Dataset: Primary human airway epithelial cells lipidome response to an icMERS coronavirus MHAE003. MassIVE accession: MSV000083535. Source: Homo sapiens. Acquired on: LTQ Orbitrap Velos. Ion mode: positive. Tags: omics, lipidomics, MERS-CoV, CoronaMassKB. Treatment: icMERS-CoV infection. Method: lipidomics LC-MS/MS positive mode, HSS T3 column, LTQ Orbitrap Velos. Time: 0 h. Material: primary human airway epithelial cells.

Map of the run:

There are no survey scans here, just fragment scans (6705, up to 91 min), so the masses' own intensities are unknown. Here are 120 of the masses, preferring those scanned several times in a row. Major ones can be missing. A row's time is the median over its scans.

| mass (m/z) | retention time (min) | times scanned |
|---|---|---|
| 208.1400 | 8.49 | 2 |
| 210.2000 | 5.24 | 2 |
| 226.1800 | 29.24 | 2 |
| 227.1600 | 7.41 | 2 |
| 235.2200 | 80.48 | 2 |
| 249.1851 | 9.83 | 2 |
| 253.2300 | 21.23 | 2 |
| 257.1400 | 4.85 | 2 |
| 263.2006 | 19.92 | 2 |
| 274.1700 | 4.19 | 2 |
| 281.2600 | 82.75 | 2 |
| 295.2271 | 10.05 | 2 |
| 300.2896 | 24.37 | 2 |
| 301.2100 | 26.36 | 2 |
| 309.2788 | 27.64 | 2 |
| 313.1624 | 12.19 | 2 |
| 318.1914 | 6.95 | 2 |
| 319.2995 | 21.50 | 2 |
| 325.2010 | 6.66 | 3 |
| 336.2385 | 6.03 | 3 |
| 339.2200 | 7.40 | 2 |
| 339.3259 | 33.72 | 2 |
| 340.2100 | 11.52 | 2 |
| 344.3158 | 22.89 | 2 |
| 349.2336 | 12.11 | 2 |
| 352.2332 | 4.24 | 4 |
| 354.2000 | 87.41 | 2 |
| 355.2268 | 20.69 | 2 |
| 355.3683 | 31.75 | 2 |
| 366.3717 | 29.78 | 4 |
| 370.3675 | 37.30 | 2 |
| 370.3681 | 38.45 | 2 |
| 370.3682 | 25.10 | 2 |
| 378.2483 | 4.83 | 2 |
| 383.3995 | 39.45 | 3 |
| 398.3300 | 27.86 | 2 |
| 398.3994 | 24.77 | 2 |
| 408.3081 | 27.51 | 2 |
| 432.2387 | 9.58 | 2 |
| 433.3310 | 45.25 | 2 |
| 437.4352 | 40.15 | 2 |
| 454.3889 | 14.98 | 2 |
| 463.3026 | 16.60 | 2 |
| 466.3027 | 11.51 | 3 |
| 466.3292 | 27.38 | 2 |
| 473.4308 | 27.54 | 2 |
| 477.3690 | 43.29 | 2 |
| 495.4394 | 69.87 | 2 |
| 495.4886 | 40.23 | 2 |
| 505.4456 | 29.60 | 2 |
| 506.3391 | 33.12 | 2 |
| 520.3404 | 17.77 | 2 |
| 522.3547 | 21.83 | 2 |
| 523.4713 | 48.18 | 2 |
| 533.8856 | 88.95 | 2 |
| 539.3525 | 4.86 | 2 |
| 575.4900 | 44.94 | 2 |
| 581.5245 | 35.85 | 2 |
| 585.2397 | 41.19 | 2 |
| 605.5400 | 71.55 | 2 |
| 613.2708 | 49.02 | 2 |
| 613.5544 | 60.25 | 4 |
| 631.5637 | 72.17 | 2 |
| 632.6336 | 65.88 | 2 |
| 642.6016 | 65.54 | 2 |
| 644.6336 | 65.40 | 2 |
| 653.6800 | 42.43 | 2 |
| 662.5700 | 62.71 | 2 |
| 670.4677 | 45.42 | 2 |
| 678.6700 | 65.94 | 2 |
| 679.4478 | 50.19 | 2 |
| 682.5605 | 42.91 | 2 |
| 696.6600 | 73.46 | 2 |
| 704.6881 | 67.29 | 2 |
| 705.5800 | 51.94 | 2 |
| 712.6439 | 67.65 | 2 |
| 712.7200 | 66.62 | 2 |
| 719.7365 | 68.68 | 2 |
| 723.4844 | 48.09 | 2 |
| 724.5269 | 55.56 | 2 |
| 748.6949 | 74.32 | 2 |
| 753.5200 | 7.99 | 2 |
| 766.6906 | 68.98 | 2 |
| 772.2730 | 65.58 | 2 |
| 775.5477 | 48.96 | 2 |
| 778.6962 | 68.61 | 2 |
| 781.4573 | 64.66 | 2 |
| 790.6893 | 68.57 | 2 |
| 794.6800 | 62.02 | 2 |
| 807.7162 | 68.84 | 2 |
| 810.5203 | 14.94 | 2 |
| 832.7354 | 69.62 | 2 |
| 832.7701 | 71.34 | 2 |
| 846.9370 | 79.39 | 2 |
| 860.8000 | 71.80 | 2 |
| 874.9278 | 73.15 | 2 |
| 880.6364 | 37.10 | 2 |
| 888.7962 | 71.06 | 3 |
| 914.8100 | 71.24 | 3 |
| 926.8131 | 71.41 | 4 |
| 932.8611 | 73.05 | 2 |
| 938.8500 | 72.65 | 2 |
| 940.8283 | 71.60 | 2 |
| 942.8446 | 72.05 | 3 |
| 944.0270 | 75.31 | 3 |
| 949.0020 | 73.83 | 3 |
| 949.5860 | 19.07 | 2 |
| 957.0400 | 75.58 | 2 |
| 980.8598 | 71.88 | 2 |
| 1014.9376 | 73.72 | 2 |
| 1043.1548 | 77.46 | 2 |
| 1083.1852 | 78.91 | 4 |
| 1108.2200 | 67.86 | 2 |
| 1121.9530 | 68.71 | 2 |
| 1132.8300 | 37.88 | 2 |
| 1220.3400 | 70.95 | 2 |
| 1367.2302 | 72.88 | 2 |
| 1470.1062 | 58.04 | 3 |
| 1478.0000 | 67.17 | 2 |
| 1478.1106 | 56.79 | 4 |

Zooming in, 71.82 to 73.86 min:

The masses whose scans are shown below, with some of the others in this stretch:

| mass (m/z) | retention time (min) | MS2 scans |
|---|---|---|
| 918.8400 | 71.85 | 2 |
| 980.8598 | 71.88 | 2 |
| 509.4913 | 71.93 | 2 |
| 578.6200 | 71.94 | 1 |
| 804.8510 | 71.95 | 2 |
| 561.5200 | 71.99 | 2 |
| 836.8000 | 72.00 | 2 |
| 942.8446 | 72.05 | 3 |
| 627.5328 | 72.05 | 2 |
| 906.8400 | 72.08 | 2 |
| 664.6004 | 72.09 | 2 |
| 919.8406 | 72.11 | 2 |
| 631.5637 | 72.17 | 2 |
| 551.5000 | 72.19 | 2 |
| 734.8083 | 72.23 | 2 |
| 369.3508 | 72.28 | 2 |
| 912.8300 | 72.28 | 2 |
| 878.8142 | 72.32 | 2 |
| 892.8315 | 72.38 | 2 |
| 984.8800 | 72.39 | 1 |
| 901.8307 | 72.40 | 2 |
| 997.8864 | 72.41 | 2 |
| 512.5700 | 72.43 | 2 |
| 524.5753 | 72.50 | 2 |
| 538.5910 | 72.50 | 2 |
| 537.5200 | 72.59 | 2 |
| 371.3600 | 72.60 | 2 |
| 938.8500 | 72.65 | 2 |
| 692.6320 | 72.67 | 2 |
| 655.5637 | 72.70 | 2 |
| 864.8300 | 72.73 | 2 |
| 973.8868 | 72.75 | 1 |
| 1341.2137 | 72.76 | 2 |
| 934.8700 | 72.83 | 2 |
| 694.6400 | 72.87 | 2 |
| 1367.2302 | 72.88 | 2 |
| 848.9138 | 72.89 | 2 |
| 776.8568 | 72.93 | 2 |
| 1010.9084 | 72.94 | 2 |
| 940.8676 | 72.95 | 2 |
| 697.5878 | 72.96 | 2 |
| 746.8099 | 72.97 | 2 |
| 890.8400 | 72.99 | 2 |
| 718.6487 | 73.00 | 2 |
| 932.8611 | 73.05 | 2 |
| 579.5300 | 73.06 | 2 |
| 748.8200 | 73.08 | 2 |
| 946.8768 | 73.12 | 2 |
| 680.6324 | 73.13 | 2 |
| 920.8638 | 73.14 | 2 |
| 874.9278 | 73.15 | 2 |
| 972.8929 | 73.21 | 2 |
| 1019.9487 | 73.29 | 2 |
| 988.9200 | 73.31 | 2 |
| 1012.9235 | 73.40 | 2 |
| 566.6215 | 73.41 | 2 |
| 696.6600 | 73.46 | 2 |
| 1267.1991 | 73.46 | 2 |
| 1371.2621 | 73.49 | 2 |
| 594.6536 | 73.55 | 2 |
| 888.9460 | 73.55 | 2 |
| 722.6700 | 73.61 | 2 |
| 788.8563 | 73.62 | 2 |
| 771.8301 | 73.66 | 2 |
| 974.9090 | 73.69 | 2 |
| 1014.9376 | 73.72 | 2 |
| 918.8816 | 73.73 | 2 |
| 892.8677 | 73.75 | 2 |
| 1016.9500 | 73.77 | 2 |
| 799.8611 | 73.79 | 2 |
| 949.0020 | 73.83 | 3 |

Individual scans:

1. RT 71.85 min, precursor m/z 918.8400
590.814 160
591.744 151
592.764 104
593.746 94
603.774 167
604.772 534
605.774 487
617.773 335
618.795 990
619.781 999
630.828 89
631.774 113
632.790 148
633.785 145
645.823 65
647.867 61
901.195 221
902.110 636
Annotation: Composition C58H112NO6+; not identified further. This scan alone may not settle the call.

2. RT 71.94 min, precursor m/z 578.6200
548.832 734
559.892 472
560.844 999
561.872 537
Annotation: Best ion formula, uncertain: C39H80NO+. This scan alone may not settle the call.

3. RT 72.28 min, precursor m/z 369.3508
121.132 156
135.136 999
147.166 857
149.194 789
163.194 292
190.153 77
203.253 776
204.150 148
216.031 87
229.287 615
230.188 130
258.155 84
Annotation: Composition C27H45+; not identified further. This scan alone may not settle the call. Some main peaks are unassigned, so the spectrum may be mixed.

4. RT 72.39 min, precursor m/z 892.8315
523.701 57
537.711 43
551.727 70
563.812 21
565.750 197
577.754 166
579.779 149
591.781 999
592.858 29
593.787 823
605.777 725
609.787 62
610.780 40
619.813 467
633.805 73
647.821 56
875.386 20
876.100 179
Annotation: Composition C56H110NO6+; not identified further. This scan alone may not settle the call.

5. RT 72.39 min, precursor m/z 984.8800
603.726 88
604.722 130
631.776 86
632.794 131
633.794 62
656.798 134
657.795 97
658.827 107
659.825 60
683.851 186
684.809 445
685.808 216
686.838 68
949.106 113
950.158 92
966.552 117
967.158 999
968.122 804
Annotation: Best ion formula, uncertain: C63H116NO6+. What was isolated is the M+2 isotope of that ion.

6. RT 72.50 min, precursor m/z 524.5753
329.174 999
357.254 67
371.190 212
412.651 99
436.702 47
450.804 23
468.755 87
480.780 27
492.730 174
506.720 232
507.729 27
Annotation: Composition C35H74NO+; not identified further. This scan alone may not settle the call.

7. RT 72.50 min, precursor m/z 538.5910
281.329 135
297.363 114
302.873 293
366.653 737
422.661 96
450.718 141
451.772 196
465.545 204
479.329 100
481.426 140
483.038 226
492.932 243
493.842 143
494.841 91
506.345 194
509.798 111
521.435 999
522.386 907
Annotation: Best ion formula, uncertain: C36H76NO+. This scan alone may not settle the call.

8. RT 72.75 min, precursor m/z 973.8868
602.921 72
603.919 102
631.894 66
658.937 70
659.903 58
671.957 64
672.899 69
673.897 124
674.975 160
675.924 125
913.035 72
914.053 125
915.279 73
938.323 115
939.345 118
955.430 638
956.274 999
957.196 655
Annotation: Best ion formula, uncertain: C61H117N2O6+. Another ion of the same compound would help confirm this. Some main peaks are unassigned, so the spectrum may be mixed.

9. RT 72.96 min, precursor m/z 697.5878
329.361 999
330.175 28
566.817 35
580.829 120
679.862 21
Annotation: Composition C47H78NaO2+; not identified further. This scan alone may not settle the call. Some main peaks are unassigned, so the spectrum may be mixed.

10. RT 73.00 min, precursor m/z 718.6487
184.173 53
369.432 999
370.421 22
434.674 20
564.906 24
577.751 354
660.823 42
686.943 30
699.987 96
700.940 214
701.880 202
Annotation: Best ion formula, uncertain: C49H84NO2+. This scan alone may not settle the call. Some main peaks are unassigned, so the spectrum may be mixed.

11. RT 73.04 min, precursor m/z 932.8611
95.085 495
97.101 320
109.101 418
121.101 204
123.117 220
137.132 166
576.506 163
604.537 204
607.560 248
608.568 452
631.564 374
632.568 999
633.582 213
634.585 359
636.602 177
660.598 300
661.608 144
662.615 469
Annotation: Composition C59H114NO6+; not identified further. Confidence 0.98. Likely class: Glycerolipids.
Assigned peaks: 661.608 C43H81O4+; 660.598 C42H78NO4+; 633.582 C41H77O4+; 631.564 C41H75O4+; 137.132 C10H17+; 123.117 C9H15+; 121.101 C9H13+; 109.101 C8H13+; 97.101 C7H13+; 95.085 C7H11+

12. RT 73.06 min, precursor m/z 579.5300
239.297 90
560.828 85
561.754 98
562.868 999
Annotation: Composition C37H71O4+; not identified further. This scan alone may not settle the call.

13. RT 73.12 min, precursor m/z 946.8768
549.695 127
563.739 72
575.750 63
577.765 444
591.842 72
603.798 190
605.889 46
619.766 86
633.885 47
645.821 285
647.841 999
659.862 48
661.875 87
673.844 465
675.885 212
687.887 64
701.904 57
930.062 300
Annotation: Best ion formula, uncertain: C60H116NO6+.

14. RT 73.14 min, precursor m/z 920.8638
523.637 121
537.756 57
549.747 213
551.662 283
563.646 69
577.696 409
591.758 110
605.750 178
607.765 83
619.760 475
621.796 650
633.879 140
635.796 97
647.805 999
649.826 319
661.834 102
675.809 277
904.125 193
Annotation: Best ion formula, uncertain: C58H114NO6+.

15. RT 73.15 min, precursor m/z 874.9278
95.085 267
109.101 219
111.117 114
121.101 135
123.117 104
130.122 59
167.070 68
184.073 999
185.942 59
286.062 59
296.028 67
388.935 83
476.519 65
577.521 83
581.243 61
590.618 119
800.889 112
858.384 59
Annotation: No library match. No formula scored well. By mass alone: 123.117 C9H15+, 121.101 C9H13+, 111.117 C8H15+, 109.101 C8H13+, 95.085 C7H11+.

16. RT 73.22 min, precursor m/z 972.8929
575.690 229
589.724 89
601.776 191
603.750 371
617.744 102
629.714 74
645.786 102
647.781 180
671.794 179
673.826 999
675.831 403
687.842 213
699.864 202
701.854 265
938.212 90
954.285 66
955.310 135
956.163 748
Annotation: Best ion formula, uncertain: C62H118NO6+.

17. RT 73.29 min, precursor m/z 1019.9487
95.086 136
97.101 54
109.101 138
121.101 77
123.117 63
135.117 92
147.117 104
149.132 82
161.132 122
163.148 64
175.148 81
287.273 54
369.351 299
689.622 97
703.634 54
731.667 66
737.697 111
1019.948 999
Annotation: C72H123O2+; most likely C72H122O2 as [M+H]+. No structure assigned. Confidence 0.75. Likely class: Steroids and steroid derivatives.
Possible structures for C72H122O2 [M+H]+ (probability): CC(C)CCCC(C)C1CCC2C3CC=C4CC(CCCCCCCCC=CCCCCCCCC(=O)OC5CCC6(C)C(=CCC7C6CCC6(C)C(C(C)CCCC(C)C)CCC76)C5)CCC4(C)C3CCC12C: 0.42; not listed: 0.58
Assigned peaks: 1019.948 C72H123O2+ (precursor); 737.697 C54H89+; 731.667 C51H87O2+; 703.634 C49H83O2+; 689.622 C48H81O2+; 369.351 C27H45+; 287.273 C21H35+; 175.148 C13H19+; 163.148 C12H19+; 161.132 C12H17+; 149.132 C11H17+; 147.117 C11H15+; 135.117 C10H15+; 123.117 C9H15+; 121.101 C9H13+; 109.101 C8H13+; 97.101 C7H13+; 95.086 C7H11+

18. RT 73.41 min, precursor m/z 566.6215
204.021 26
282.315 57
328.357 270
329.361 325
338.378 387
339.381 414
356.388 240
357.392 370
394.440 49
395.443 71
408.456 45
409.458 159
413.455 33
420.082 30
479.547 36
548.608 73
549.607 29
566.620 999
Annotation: Best ion formula, uncertain: C38H80NO+.

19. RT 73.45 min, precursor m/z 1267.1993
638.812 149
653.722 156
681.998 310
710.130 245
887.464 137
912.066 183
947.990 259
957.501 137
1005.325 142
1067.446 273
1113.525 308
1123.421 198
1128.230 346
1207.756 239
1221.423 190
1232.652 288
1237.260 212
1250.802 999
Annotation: Best ion formula, uncertain: C86H156NO4+. Another ion of the same compound would help confirm this. Some main peaks are unassigned, so the spectrum may be mixed.

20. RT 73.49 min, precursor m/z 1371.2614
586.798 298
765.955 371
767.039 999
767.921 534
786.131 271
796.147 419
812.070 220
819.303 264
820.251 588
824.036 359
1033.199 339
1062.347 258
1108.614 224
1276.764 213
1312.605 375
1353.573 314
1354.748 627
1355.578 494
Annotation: Best ion formula, uncertain: C94H164NO4+. Another ion of the same compound would help confirm this. Some main peaks are unassigned, so the spectrum may be mixed.

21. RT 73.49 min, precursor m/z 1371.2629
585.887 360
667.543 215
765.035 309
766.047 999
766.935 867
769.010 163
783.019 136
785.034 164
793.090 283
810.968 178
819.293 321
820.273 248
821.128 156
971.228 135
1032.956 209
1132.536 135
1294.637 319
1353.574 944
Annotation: Best ion formula, uncertain: C94H164NO4+. Another ion of the same compound would help confirm this. Some main peaks are unassigned, so the spectrum may be mixed.

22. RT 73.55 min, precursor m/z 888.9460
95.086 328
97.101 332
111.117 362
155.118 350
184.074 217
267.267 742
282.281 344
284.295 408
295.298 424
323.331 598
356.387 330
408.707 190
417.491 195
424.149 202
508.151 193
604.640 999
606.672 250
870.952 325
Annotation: Best ion formula, uncertain: C60H122NO2+. Confidence 0.51.
Assigned peaks: 604.640 C41H82NO+; 356.387 C23H50NO+; 323.331 C22H43O+; 295.298 C20H39O+; 284.295 C18H38NO+; 282.281 C18H36NO+; 267.267 C18H35O+; 111.117 C8H15+; 97.101 C7H13+; 95.086 C7H11+

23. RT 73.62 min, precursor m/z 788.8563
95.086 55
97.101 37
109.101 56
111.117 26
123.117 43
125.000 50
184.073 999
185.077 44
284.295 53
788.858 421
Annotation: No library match. No formula scored well. By mass alone: 109.101 C8H13+, 95.086 C7H11+.

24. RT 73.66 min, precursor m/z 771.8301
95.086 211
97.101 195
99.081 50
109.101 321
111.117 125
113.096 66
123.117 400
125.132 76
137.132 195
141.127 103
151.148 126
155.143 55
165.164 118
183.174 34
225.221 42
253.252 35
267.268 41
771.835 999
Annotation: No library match. No formula scored well. By mass alone: 165.164 C12H21+, 151.148 C11H19+, 137.132 C10H17+, 125.132 C9H17+, 123.117 C9H15+, 111.117 C8H15+, 109.101 C8H13+, 97.101 C7H13+, 95.086 C7H11+.

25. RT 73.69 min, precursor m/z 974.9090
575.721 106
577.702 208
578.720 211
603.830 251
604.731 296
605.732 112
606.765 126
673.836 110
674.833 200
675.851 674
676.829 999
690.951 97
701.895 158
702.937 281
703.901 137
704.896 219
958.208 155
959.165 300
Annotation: Best ion formula, uncertain: C62H120NO6+.

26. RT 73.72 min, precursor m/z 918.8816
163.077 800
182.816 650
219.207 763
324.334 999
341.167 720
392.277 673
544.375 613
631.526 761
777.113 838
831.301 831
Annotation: Best ion formula, uncertain: C59H116NO5+.

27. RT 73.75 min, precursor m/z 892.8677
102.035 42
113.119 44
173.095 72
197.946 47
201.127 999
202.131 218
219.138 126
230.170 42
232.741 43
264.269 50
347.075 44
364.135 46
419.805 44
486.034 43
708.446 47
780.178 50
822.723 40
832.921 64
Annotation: Best ion formula, uncertain: C57H114NO5+.
Assigned peaks: 264.269 C18H34N+; 219.138 C14H19O2+; 201.127 C14H17O+; 173.095 C12H13O+

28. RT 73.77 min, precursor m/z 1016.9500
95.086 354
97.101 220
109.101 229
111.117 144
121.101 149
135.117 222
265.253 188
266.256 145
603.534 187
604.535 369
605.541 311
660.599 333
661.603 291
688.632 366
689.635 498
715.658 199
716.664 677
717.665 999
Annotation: Best ion formula, uncertain: C65H124NO6+. What was isolated is the M+2 isotope of that ion. Confidence 0.60.

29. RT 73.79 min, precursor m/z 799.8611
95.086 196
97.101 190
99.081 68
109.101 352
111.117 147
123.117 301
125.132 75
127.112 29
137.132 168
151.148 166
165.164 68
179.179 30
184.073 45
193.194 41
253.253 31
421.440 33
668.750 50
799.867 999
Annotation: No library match. No formula scored well. By mass alone: 165.164 C12H21+, 151.148 C11H19+, 137.132 C10H17+, 125.132 C9H17+, 123.117 C9H15+, 111.117 C8H15+, 109.101 C8H13+, 97.101 C7H13+, 95.086 C7H11+.

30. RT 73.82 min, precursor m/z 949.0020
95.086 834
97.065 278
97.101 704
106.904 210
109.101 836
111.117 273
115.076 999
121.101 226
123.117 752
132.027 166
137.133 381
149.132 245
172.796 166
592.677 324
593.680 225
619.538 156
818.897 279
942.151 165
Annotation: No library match. No formula scored well. By mass alone: 137.133 C10H17+, 123.117 C9H15+, 111.117 C8H15+, 109.101 C8H13+, 97.101 C7H13+, 95.086 C7H11+.

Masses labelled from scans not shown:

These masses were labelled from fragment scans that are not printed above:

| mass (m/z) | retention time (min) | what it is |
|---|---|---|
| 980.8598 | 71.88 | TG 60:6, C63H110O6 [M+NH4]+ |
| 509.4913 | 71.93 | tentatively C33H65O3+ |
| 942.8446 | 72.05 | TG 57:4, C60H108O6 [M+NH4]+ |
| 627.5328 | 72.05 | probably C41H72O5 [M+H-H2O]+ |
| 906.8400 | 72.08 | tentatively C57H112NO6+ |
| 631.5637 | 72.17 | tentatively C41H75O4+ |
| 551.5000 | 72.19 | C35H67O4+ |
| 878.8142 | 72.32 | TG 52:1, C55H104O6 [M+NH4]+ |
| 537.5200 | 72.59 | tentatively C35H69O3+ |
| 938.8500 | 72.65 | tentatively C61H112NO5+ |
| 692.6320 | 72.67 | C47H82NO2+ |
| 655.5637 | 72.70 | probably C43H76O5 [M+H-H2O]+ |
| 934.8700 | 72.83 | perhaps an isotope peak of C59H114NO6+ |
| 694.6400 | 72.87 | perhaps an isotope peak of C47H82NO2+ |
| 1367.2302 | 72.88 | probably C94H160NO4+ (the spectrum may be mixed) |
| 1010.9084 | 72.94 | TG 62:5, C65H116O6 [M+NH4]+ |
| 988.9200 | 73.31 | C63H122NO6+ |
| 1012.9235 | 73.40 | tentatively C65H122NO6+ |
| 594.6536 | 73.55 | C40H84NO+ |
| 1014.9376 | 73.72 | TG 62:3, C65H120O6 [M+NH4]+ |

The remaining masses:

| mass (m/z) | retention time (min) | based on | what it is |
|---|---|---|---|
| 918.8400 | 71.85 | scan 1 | probably C58H112NO6+ |
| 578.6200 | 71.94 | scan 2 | tentatively C39H80NO+ |
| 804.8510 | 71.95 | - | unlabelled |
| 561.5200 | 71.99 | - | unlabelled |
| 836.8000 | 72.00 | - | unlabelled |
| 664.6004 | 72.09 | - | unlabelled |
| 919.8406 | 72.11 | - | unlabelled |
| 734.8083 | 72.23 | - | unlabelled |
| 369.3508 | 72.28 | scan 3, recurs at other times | probably C27H45+ (the spectrum may be mixed) (perhaps background, or a peak's tail) |
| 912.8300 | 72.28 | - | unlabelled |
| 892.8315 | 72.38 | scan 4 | probably C56H110NO6+ |
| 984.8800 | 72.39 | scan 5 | perhaps an isotope peak of C63H116NO6+ |
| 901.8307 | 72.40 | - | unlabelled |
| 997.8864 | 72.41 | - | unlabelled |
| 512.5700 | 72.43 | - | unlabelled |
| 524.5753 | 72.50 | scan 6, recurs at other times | probably C35H74NO+ (perhaps background, or a peak's tail) |
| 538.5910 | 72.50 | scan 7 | tentatively C36H76NO+ |
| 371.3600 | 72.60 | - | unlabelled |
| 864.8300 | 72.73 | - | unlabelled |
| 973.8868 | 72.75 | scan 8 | tentatively C61H117N2O6+ (the spectrum may be mixed) |
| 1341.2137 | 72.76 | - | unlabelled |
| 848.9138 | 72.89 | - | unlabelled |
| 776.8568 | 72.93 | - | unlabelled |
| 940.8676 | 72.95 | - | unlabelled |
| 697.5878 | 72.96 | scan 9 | probably C47H78NaO2+ (the spectrum may be mixed) |
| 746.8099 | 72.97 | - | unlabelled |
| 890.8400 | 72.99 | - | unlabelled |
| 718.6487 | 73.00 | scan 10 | tentatively C49H84NO2+ (the spectrum may be mixed) |
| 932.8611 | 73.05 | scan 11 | C59H114NO6+ |
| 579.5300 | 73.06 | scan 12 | probably C37H71O4+ |
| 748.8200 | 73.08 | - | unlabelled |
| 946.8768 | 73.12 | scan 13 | tentatively C60H116NO6+ |
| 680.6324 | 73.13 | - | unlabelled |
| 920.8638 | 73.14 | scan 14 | tentatively C58H114NO6+ |
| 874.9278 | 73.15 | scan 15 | unlabelled |
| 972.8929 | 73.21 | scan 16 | tentatively C62H118NO6+ |
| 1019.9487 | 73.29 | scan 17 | probably C72H122O2 [M+H]+ |
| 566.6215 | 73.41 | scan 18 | tentatively C38H80NO+ |
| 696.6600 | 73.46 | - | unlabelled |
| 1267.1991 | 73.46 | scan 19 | tentatively C86H156NO4+ (the spectrum may be mixed) |
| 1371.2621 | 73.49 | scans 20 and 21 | tentatively C94H164NO4+ (the spectrum may be mixed) |
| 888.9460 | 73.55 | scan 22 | tentatively C60H122NO2+ |
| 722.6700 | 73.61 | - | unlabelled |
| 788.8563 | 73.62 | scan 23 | unlabelled |
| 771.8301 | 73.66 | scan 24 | unlabelled |
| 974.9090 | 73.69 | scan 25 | tentatively C62H120NO6+ |
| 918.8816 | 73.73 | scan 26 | tentatively C59H116NO5+ |
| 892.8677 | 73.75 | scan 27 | tentatively C57H114NO5+ |
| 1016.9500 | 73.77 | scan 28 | perhaps an isotope peak of C65H124NO6+ |
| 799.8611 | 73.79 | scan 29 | unlabelled |
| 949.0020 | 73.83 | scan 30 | unlabelled |